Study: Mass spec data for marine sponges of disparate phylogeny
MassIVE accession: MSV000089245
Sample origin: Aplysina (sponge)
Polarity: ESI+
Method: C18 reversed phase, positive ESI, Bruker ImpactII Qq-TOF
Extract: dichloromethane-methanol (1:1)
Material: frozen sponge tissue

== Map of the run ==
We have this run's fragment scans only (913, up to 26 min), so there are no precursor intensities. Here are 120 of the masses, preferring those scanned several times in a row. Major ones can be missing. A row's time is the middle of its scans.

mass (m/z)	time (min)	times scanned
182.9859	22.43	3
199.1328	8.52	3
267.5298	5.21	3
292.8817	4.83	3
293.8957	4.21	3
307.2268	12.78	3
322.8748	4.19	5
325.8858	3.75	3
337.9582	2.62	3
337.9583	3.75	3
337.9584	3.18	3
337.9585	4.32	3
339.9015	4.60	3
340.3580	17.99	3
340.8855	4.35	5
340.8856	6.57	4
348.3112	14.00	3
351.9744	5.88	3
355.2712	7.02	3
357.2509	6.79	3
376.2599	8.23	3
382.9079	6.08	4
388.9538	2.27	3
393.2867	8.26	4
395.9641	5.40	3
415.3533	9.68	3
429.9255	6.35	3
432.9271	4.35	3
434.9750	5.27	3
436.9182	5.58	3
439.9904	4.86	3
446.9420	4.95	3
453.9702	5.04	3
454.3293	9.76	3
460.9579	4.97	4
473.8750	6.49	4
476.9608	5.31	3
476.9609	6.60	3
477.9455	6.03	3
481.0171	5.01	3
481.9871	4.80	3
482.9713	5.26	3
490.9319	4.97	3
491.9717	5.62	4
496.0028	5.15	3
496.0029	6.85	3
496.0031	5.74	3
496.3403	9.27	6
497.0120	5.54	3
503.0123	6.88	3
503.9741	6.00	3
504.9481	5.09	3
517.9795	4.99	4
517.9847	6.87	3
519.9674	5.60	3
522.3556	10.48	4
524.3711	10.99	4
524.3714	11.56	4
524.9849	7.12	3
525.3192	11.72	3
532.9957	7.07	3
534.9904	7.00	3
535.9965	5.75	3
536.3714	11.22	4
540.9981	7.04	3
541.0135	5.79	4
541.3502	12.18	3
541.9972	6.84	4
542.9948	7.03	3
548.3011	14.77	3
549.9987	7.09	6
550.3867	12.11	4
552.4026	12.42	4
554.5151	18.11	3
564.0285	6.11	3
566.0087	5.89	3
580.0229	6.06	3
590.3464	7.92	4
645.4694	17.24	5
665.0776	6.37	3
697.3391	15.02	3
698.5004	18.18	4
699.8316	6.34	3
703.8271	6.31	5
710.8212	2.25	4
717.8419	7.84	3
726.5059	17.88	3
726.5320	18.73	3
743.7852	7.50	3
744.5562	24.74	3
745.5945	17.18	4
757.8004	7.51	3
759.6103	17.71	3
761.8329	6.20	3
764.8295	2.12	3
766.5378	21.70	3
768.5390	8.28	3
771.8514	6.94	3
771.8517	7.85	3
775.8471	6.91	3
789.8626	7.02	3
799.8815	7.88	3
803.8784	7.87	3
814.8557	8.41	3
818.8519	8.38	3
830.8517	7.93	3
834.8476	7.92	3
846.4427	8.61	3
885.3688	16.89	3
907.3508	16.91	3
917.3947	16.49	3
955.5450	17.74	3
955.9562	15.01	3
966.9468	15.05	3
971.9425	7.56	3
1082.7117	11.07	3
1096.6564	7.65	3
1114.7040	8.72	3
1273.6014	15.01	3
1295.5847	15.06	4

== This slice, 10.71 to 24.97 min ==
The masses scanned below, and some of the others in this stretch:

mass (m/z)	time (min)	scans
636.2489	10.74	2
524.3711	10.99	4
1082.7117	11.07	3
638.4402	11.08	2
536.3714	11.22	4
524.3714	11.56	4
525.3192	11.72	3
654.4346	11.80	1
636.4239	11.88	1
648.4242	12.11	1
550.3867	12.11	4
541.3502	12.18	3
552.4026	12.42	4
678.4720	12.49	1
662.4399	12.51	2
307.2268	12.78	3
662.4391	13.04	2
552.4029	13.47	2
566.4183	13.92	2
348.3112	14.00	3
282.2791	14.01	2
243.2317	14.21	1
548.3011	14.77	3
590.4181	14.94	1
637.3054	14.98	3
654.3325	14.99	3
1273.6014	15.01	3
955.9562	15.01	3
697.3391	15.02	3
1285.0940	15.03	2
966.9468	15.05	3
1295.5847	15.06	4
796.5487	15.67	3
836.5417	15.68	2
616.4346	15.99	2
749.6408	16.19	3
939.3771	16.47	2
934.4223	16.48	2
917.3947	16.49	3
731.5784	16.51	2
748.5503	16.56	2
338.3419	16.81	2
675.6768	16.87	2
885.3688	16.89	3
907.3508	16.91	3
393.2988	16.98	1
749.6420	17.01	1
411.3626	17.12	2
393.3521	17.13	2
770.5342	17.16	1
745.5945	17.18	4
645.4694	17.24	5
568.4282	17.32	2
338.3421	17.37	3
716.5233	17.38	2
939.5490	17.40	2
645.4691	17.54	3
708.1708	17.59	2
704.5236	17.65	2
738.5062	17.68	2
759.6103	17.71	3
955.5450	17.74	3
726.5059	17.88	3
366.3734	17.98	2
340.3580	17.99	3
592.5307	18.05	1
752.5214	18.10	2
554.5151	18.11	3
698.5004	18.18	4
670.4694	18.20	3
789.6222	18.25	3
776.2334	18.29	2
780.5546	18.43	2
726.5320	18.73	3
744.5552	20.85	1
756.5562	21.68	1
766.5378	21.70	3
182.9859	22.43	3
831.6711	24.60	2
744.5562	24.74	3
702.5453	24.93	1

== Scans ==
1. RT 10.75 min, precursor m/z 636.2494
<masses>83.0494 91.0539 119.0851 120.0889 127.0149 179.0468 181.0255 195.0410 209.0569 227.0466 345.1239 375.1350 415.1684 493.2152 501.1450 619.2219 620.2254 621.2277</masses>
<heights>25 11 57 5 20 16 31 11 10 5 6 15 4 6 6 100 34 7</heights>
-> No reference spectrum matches. No formula scored well. Precursor loses NH3 to 619.2219. Small ions: 119.0851 C9H11+, 91.0539 C7H7+, 83.0494 C5H7O+.

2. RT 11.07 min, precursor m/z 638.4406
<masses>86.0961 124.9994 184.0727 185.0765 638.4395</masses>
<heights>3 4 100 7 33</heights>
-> Tentatively the lipid PC O-24:1;O2 (C32H64NO9P, [M+H]+).
Peak formulas, by exact mass: 124.9994 = C2H6O4P+; 184.0727 = C5H15NO4P+; 638.4395 = C32H65NO9P+ precursor

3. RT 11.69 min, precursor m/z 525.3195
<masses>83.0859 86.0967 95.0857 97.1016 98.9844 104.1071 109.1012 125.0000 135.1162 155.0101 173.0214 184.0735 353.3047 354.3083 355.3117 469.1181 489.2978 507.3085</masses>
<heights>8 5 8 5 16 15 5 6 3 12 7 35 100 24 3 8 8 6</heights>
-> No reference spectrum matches. No formula scored well. Small ions: 104.1071 C5H14NO+, 95.0857 C7H11+, 83.0859 C6H11+. Often a marker: 104.1071 (choline); isomers are possible.

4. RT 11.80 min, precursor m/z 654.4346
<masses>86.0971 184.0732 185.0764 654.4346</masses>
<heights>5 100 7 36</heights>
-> Tentative composition C32H65NO10P+. This ion alone may not settle the call.
Peak formulas, by exact mass: 86.0971 = C5H12N+; 184.0732 = C5H15NO4P+; 654.4346 = C32H65NO10P+ precursor

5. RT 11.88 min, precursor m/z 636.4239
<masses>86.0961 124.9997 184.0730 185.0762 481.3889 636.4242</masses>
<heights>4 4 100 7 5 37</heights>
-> Tentatively the lipid PC 24:1;O (C32H62NO9P, [M+H]+).
Peak formulas, by exact mass: 86.0961 = C5H12N+; 184.0730 = C5H15NO4P+; 481.3889 = C29H53O5+; 636.4242 = C32H63NO9P+ precursor

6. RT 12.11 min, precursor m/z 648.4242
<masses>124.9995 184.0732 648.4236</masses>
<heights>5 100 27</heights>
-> Tentative composition C33H63NO9P+.
Peak formulas, by exact mass: 124.9995 = C2H6O4P+; 184.0732 = C5H15NO4P+; 648.4236 = C33H63NO9P+ precursor

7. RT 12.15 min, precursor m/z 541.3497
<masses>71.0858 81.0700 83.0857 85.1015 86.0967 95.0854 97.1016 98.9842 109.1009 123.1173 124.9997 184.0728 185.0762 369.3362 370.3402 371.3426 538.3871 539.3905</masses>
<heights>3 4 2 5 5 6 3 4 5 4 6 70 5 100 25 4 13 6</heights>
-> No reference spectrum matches. No formula scored well. Small ions: 95.0854 C7H11+, 86.0967 C5H12N+.

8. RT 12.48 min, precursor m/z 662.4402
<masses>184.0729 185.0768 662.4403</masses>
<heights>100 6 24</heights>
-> Tentatively the lipid PS O-28:2 (C34H64NO9P, [M+H]+). A better scan would help confirm this.
Peak formulas, by exact mass: 184.0729 = C5H15NO4P+; 662.4403 = C34H65NO9P+ precursor

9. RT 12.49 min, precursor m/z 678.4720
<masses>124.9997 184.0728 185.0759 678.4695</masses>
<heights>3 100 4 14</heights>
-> Ion C35H69NO9P+, likely [M+H]+ of C35H68NO9P; structure open. Likely class: Glycerophospholipids.
Peak formulas, by exact mass: 184.0728 = C5H15NO4P+; 678.4695 = C35H69NO9P+ precursor

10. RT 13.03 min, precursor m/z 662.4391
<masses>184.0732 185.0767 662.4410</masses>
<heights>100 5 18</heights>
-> Tentatively the lipid PS O-28:2 (C34H64NO9P, [M+H]+). A better scan would help confirm this.
Peak formulas, by exact mass: 184.0732 = C5H15NO4P+; 662.4410 = C34H65NO9P+ precursor

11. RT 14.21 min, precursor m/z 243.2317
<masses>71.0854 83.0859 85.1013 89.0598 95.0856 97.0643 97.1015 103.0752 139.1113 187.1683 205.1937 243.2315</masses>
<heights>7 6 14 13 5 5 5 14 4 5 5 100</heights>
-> Tentatively the lipid FA 15:0 (C15H30O2, [M+H]+).
Peak formulas, by exact mass: 71.0854 = C5H11+; 83.0859 = C6H11+; 85.1013 = C6H13+; 95.0856 = C7H11+; 97.0643 = C6H9O+; 97.1015 = C7H13+; 103.0752 = C5H11O2+; 187.1683 = C11H23O2+ (C4H8 lost); 243.2315 = C15H31O2+ precursor

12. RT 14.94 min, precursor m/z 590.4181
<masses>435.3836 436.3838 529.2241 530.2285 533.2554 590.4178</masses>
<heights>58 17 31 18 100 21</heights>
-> Composition C31H61NO7P+; not identified further. A better scan would help confirm this.

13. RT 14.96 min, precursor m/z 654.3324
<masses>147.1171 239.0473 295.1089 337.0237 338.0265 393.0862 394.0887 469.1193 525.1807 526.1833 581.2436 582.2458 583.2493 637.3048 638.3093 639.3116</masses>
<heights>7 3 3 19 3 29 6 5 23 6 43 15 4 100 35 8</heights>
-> Tentative composition C33H54NO8P2+. This ion alone may not settle the call.
Peak formulas, by exact mass: 147.1171 = C11H15+; 337.0237 = C11H15O8P2+; 393.0862 = C15H23O8P2+; 525.1807 = C25H35O8P2+; 581.2436 = C29H43O8P2+ (C4H11N lost); 637.3048 = C33H51O8P2+ (NH3 lost)

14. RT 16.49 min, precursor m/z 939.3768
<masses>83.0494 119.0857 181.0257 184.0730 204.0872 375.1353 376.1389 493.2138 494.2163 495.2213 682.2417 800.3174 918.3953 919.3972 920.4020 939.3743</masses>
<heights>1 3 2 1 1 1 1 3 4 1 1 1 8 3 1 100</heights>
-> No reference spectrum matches. No formula scored well. Small ions: 119.0857 C9H11+, 83.0494 C5H7O+.

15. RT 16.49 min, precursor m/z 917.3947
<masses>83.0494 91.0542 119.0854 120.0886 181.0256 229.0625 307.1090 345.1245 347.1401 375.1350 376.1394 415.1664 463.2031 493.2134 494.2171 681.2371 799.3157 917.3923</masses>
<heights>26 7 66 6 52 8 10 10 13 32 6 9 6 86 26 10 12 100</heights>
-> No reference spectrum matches. No formula scored well. Small ions: 119.0854 C9H11+, 91.0542 C7H7+, 83.0494 C5H7O+.

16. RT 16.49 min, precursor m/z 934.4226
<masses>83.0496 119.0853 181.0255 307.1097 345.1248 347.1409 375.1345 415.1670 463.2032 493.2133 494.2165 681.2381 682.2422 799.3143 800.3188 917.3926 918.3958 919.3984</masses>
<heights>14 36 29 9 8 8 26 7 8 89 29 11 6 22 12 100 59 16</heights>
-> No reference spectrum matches. No formula scored well. Small ions: 119.0853 C9H11+, 83.0496 C5H7O+.

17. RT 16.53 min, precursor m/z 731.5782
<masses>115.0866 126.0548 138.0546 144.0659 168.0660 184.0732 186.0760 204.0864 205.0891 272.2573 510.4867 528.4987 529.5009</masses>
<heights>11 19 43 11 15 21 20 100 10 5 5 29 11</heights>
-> Tentative composition C40H79N2O9+.
Possible structures for C40H78N2O9 [M+H]+ (probability): CCCCCCCCCCCCCCCC(=O)NC(COC1OC(CO)C(O)C(O)C1NC(C)=O)C(O)C(O)CCCCCCCCCC(C)C (in silico) 0.11; CCCCCCCCCCCCCCC(=O)NC(COC1OC(CO)C(O)C(O)C1NC(C)=O)C(O)C(O)CCCCCCCCCCC(C)C (in silico) 0.04; something else 0.85
Peak formulas, by exact mass: 115.0866 = C5H11N2O+; 126.0548 = C6H8NO2+; 138.0546 = C7H8NO2+; 144.0659 = C6H10NO3+; 168.0660 = C8H10NO3+; 186.0760 = C8H12NO4+; 204.0864 = C8H14NO5+; 272.2573 = C16H34NO2+; 510.4867 = C32H64NO3+; 528.4987 = C32H66NO4+

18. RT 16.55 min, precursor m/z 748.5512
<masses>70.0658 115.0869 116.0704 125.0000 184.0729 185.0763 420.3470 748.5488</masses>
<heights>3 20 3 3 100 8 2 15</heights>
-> Likely the lipid PC 32:1;O (C40H78NO9P, [M+H]+).
Peak formulas, by exact mass: 184.0729 = C5H15NO4P+; 748.5488 = C40H79NO9P+ precursor

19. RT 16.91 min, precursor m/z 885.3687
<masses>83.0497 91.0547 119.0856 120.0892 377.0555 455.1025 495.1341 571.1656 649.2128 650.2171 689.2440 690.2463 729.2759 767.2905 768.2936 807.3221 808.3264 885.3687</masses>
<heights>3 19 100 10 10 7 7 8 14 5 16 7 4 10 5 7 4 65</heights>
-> Tentatively CC(C)(c1ccccc1)c1ccc(OP2(=O)OCC3(CO2)COP(=O)(Oc2ccc(C(C)(C)c4ccccc4)cc2C(C)(C)c2ccccc2)OC3)c(C(C)(C)c2ccccc2)c1 (C53H58O8P2, [M+H]+). A better scan would help confirm this.
Possible structures for C53H58O8P2 [M+H]+ (probability): CC(C)(c1ccccc1)c1ccc(OP2(=O)OCC3(CO2)COP(=O)(Oc2ccc(C(C)(C)c4ccccc4)cc2C(C)(C)c2ccccc2)OC3)c(C(C)(C)c2ccccc2)c1 0.52; something else 0.48
Peak formulas, by exact mass: 91.0547 = C7H7+; 119.0856 = C9H11+; 377.0555 = C14H19O8P2+; 807.3221 = C47H53O8P2+ (C6H6 lost); 885.3687 = C53H59O8P2+ precursor

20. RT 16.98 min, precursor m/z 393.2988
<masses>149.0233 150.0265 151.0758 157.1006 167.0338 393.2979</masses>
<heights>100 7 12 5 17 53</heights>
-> Ion C22H42NaO4+, likely [M+Na]+ of C22H42O4; structure open.

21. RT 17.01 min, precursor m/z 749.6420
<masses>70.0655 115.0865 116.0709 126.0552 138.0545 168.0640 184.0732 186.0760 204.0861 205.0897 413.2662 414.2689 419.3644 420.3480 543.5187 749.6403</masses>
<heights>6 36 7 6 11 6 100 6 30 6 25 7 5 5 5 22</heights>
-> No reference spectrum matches. No formula scored well. Small ions: 138.0545 C7H8NO2+, 126.0552 C6H8NO2+, 116.0709 C5H10NO2+, 115.0865 C5H11N2O+, 70.0655 C4H8N+.

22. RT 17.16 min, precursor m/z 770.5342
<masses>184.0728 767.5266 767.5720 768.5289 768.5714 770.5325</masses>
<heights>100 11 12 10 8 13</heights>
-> Likely the lipid PC 34:4;O (C42H76NO9P, [M+H]+).
Peak formulas, by exact mass: 184.0728 = C5H15NO4P+

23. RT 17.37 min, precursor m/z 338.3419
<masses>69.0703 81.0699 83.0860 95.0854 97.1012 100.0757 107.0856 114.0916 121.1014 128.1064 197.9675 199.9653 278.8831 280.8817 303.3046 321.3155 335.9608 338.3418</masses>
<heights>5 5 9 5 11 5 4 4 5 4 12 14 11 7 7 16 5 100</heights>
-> Tentatively the lipid FA 22:1 amide (C22H43NO, [M+H]+).
Peak formulas, by exact mass: 69.0703 = C5H9+; 81.0699 = C6H9+; 83.0860 = C6H11+; 95.0854 = C7H11+; 97.1012 = C7H13+; 100.0757 = C5H10NO+; 107.0856 = C8H11+; 114.0916 = C6H12NO+; 121.1014 = C9H13+; 128.1064 = C7H14NO+; 303.3046 = C22H39+ (H2O + NH3 lost); 321.3155 = C22H41O+ (NH3 lost); 338.3418 = C22H44NO+ precursor

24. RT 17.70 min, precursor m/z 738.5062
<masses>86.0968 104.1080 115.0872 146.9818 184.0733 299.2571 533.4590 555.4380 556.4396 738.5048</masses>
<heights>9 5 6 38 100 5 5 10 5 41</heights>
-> Tentative composition C41H73NO8P+.
Peak formulas, by exact mass: 86.0968 = C5H12N+; 184.0733 = C5H15NO4P+; 299.2571 = C18H35O3+; 555.4380 = C29H64O7P+; 738.5048 = C41H73NO8P+ precursor

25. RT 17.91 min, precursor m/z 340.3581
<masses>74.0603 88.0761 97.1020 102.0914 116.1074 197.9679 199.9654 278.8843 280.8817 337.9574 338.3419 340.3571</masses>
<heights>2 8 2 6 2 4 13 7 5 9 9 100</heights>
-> Tentative composition C22H46NO+.

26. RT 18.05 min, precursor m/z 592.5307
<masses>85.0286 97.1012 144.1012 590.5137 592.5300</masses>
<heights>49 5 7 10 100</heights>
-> Tentatively the lipid CAR 30:2 (C37H69NO4, [M+H]+).
Peak formulas, by exact mass: 85.0286 = C4H5O2+; 97.1012 = C7H13+; 144.1012 = C7H14NO2+; 592.5300 = C37H70NO4+ precursor

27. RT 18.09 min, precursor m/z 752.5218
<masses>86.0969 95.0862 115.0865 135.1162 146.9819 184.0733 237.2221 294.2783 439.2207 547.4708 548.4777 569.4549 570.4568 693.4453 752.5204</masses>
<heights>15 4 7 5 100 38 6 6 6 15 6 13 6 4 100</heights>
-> Ion C40H76NNaO8P+, likely [M+Na]+ of C40H76NO8P; structure open. Likely class: Glycerophospholipids.
Peak formulas, by exact mass: 86.0969 = C5H12N+; 95.0862 = C7H11+; 135.1162 = C10H15+; 146.9819 = C2H5NaO4P+; 237.2221 = C16H29O+; 294.2783 = C19H36NO+; 439.2207 = C21H37NaO6P+; 693.4453 = C37H67NaO8P+ (C3H9N lost); 752.5204 = C40H76NNaO8P+ precursor

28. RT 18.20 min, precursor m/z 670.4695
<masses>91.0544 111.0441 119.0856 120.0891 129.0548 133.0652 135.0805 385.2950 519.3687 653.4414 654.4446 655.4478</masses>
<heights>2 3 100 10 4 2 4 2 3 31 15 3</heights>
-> Tentative composition C40H64NO7+.
Peak formulas, by exact mass: 119.0856 = C9H11+; 653.4414 = C40H61O7+ (NH3 lost)

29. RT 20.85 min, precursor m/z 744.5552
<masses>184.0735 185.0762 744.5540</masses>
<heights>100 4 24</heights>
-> Tentative composition C41H79NO8P+.
Peak formulas, by exact mass: 184.0735 = C5H15NO4P+; 744.5540 = C41H79NO8P+ precursor

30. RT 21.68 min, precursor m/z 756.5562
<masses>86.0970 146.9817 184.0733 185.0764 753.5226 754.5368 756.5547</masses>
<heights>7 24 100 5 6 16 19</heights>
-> Ion C42H79NO8P+, likely [M+H]+ of C42H78NO8P; structure open.
Peak formulas, by exact mass: 86.0970 = C5H12N+; 184.0733 = C5H15NO4P+; 756.5547 = C42H79NO8P+ precursor

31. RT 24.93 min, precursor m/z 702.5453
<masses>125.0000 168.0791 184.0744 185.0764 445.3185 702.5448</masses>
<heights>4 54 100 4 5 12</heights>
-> Tentative composition C39H77NO7P+. A better scan would help confirm this.

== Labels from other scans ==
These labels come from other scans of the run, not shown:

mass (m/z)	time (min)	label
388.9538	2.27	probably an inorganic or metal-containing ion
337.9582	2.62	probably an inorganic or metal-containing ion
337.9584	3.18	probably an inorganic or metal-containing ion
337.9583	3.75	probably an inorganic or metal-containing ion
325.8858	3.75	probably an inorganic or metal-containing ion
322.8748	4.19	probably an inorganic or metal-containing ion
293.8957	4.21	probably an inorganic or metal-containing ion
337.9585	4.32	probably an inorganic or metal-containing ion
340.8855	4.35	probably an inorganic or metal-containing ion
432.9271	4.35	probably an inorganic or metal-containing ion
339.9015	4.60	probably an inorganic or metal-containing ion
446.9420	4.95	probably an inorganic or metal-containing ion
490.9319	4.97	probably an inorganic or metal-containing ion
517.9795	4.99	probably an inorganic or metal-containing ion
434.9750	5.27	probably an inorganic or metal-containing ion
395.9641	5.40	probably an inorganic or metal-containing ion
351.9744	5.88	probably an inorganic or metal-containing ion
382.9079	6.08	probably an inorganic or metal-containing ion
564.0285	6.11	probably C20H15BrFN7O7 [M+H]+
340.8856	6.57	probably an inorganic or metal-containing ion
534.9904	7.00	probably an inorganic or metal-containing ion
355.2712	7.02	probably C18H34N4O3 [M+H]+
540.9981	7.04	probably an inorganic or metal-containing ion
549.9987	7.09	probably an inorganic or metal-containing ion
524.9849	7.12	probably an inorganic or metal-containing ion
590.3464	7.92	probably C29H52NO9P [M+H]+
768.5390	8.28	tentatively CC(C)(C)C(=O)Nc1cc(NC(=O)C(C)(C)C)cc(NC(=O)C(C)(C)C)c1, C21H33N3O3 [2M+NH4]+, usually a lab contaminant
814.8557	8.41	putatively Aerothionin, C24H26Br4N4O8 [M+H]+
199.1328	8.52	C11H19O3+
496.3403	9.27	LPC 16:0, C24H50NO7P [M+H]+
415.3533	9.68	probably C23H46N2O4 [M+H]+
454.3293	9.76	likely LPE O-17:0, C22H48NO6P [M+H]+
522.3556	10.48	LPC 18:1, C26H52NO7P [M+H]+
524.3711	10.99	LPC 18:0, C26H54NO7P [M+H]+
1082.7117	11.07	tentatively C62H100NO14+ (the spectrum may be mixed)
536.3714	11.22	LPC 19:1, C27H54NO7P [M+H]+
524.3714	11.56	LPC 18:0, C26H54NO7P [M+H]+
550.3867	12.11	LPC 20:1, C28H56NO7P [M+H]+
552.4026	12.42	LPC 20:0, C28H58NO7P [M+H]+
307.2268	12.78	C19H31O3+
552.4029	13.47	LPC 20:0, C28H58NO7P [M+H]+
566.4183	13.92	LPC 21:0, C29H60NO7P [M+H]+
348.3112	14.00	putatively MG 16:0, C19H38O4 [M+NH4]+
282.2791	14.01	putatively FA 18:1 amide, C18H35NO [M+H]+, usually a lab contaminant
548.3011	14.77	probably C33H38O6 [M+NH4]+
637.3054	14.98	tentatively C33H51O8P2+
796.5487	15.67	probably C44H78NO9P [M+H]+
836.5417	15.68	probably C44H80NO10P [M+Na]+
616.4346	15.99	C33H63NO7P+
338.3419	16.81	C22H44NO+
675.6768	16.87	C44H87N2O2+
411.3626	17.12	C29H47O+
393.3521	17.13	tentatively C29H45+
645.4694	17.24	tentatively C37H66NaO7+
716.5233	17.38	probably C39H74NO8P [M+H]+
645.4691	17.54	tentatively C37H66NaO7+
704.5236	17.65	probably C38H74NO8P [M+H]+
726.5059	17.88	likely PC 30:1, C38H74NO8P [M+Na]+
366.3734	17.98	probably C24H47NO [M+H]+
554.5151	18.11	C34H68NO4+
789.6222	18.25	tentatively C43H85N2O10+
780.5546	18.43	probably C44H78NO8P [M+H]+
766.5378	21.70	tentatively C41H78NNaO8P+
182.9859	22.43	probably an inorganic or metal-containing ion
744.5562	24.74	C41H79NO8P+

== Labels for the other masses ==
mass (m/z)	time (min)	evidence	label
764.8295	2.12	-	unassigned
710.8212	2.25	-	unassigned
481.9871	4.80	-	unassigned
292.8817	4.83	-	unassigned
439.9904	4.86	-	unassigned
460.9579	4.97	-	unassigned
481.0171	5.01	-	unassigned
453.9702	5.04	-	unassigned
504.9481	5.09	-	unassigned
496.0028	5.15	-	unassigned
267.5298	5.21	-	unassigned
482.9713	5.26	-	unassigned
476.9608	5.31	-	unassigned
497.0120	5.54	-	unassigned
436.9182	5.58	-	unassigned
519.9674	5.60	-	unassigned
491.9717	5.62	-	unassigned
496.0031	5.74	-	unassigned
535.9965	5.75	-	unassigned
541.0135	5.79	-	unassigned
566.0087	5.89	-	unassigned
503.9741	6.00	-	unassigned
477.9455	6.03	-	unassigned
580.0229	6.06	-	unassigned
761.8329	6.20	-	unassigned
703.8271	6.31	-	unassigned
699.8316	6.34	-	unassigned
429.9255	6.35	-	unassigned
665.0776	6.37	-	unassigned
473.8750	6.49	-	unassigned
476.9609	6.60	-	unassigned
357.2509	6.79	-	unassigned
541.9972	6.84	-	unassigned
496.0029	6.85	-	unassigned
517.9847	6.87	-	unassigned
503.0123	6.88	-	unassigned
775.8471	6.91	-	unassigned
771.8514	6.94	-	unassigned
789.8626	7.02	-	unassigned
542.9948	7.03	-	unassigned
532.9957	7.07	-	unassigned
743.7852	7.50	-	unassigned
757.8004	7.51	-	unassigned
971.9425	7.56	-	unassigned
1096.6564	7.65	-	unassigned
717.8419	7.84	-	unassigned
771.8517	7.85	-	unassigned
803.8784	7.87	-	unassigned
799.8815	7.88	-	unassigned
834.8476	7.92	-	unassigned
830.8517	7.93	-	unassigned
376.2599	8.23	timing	probably [M+H]+ of the molecule that gives 768.5390 (C21H33N3O3), usually a lab contaminant
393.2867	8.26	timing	probably [M+NH4]+ of the molecule that gives 768.5390 (C21H33N3O3), usually a lab contaminant
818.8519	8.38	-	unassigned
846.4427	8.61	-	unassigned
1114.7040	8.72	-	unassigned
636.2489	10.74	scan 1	unassigned
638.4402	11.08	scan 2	tentatively PC O-24:1;O2, C32H64NO9P [M+H]+
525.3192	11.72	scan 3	unassigned
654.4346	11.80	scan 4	tentatively C32H65NO10P+
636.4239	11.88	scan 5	tentatively PC 24:1;O, C32H62NO9P [M+H]+
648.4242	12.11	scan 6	tentatively C33H63NO9P+
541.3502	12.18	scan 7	unassigned
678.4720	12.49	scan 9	probably C35H68NO9P [M+H]+
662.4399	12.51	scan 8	tentatively PS O-28:2, C34H64NO9P [M+H]+
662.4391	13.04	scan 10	tentatively PS O-28:2, C34H64NO9P [M+H]+
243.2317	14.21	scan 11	tentatively FA 15:0, C15H30O2 [M+H]+
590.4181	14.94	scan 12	probably C31H61NO7P+
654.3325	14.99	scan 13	tentatively C33H54NO8P2+
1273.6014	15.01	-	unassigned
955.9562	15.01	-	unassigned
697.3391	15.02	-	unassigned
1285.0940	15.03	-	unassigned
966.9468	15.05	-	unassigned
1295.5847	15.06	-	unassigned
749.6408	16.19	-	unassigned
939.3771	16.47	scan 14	unassigned
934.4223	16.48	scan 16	unassigned
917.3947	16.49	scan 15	unassigned
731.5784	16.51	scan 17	tentatively C40H79N2O9+
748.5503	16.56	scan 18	likely PC 32:1;O, C40H78NO9P [M+H]+
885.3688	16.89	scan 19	tentatively CC(C)(c1ccccc1)c1ccc(OP2(=O)OCC3(CO2)COP(=O)(Oc2ccc(C(C)(C)c4ccccc4)cc2C(C)(C)c2ccccc2)OC3)c(C(C)(C)c2ccccc2)c1, C53H58O8P2 [M+H]+, usually a lab contaminant
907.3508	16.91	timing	probably [M+Na]+ of the molecule that gives 885.3688 (C53H58O8P2), usually a lab contaminant
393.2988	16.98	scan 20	probably C22H42O4 [M+Na]+
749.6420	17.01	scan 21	unassigned
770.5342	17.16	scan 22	likely PC 34:4;O, C42H76NO9P [M+H]+
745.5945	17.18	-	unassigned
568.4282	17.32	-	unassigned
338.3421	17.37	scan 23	tentatively FA 22:1 amide, C22H43NO [M+H]+, usually a lab contaminant
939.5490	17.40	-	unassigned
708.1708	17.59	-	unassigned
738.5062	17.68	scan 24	tentatively C41H73NO8P+
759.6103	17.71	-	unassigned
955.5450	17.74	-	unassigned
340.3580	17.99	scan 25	tentatively C22H46NO+
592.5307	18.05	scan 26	tentatively CAR 30:2, C37H69NO4 [M+H]+
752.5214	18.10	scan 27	probably C40H76NO8P [M+Na]+
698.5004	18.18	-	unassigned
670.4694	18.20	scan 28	tentatively C40H64NO7+
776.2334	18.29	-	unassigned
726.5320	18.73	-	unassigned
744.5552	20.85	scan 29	tentatively C41H79NO8P+
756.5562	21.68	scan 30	probably C42H78NO8P [M+H]+
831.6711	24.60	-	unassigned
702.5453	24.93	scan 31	tentatively C39H77NO7P+

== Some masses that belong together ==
- At 8.28 min, 3 masses probably come from one molecule, tentatively CC(C)(C)C(=O)Nc1cc(NC(=O)C(C)(C)C)cc(NC(=O)C(C)(C)C)c1 (C21H33N3O3), usually a lab contaminant: 768.5390 [2M+NH4]+, 376.2599 [M+H]+ and 393.2867 [M+NH4]+.
- At 16.89 min, 2 masses probably come from one molecule, tentatively CC(C)(c1ccccc1)c1ccc(OP2(=O)OCC3(CO2)COP(=O)(Oc2ccc(C(C)(C)c4ccccc4)cc2C(C)(C)c2ccccc2)OC3)c(C(C)(C)c2ccccc2)c1 (C53H58O8P2), usually a lab contaminant: 885.3688 [M+H]+ and 907.3508 [M+Na]+.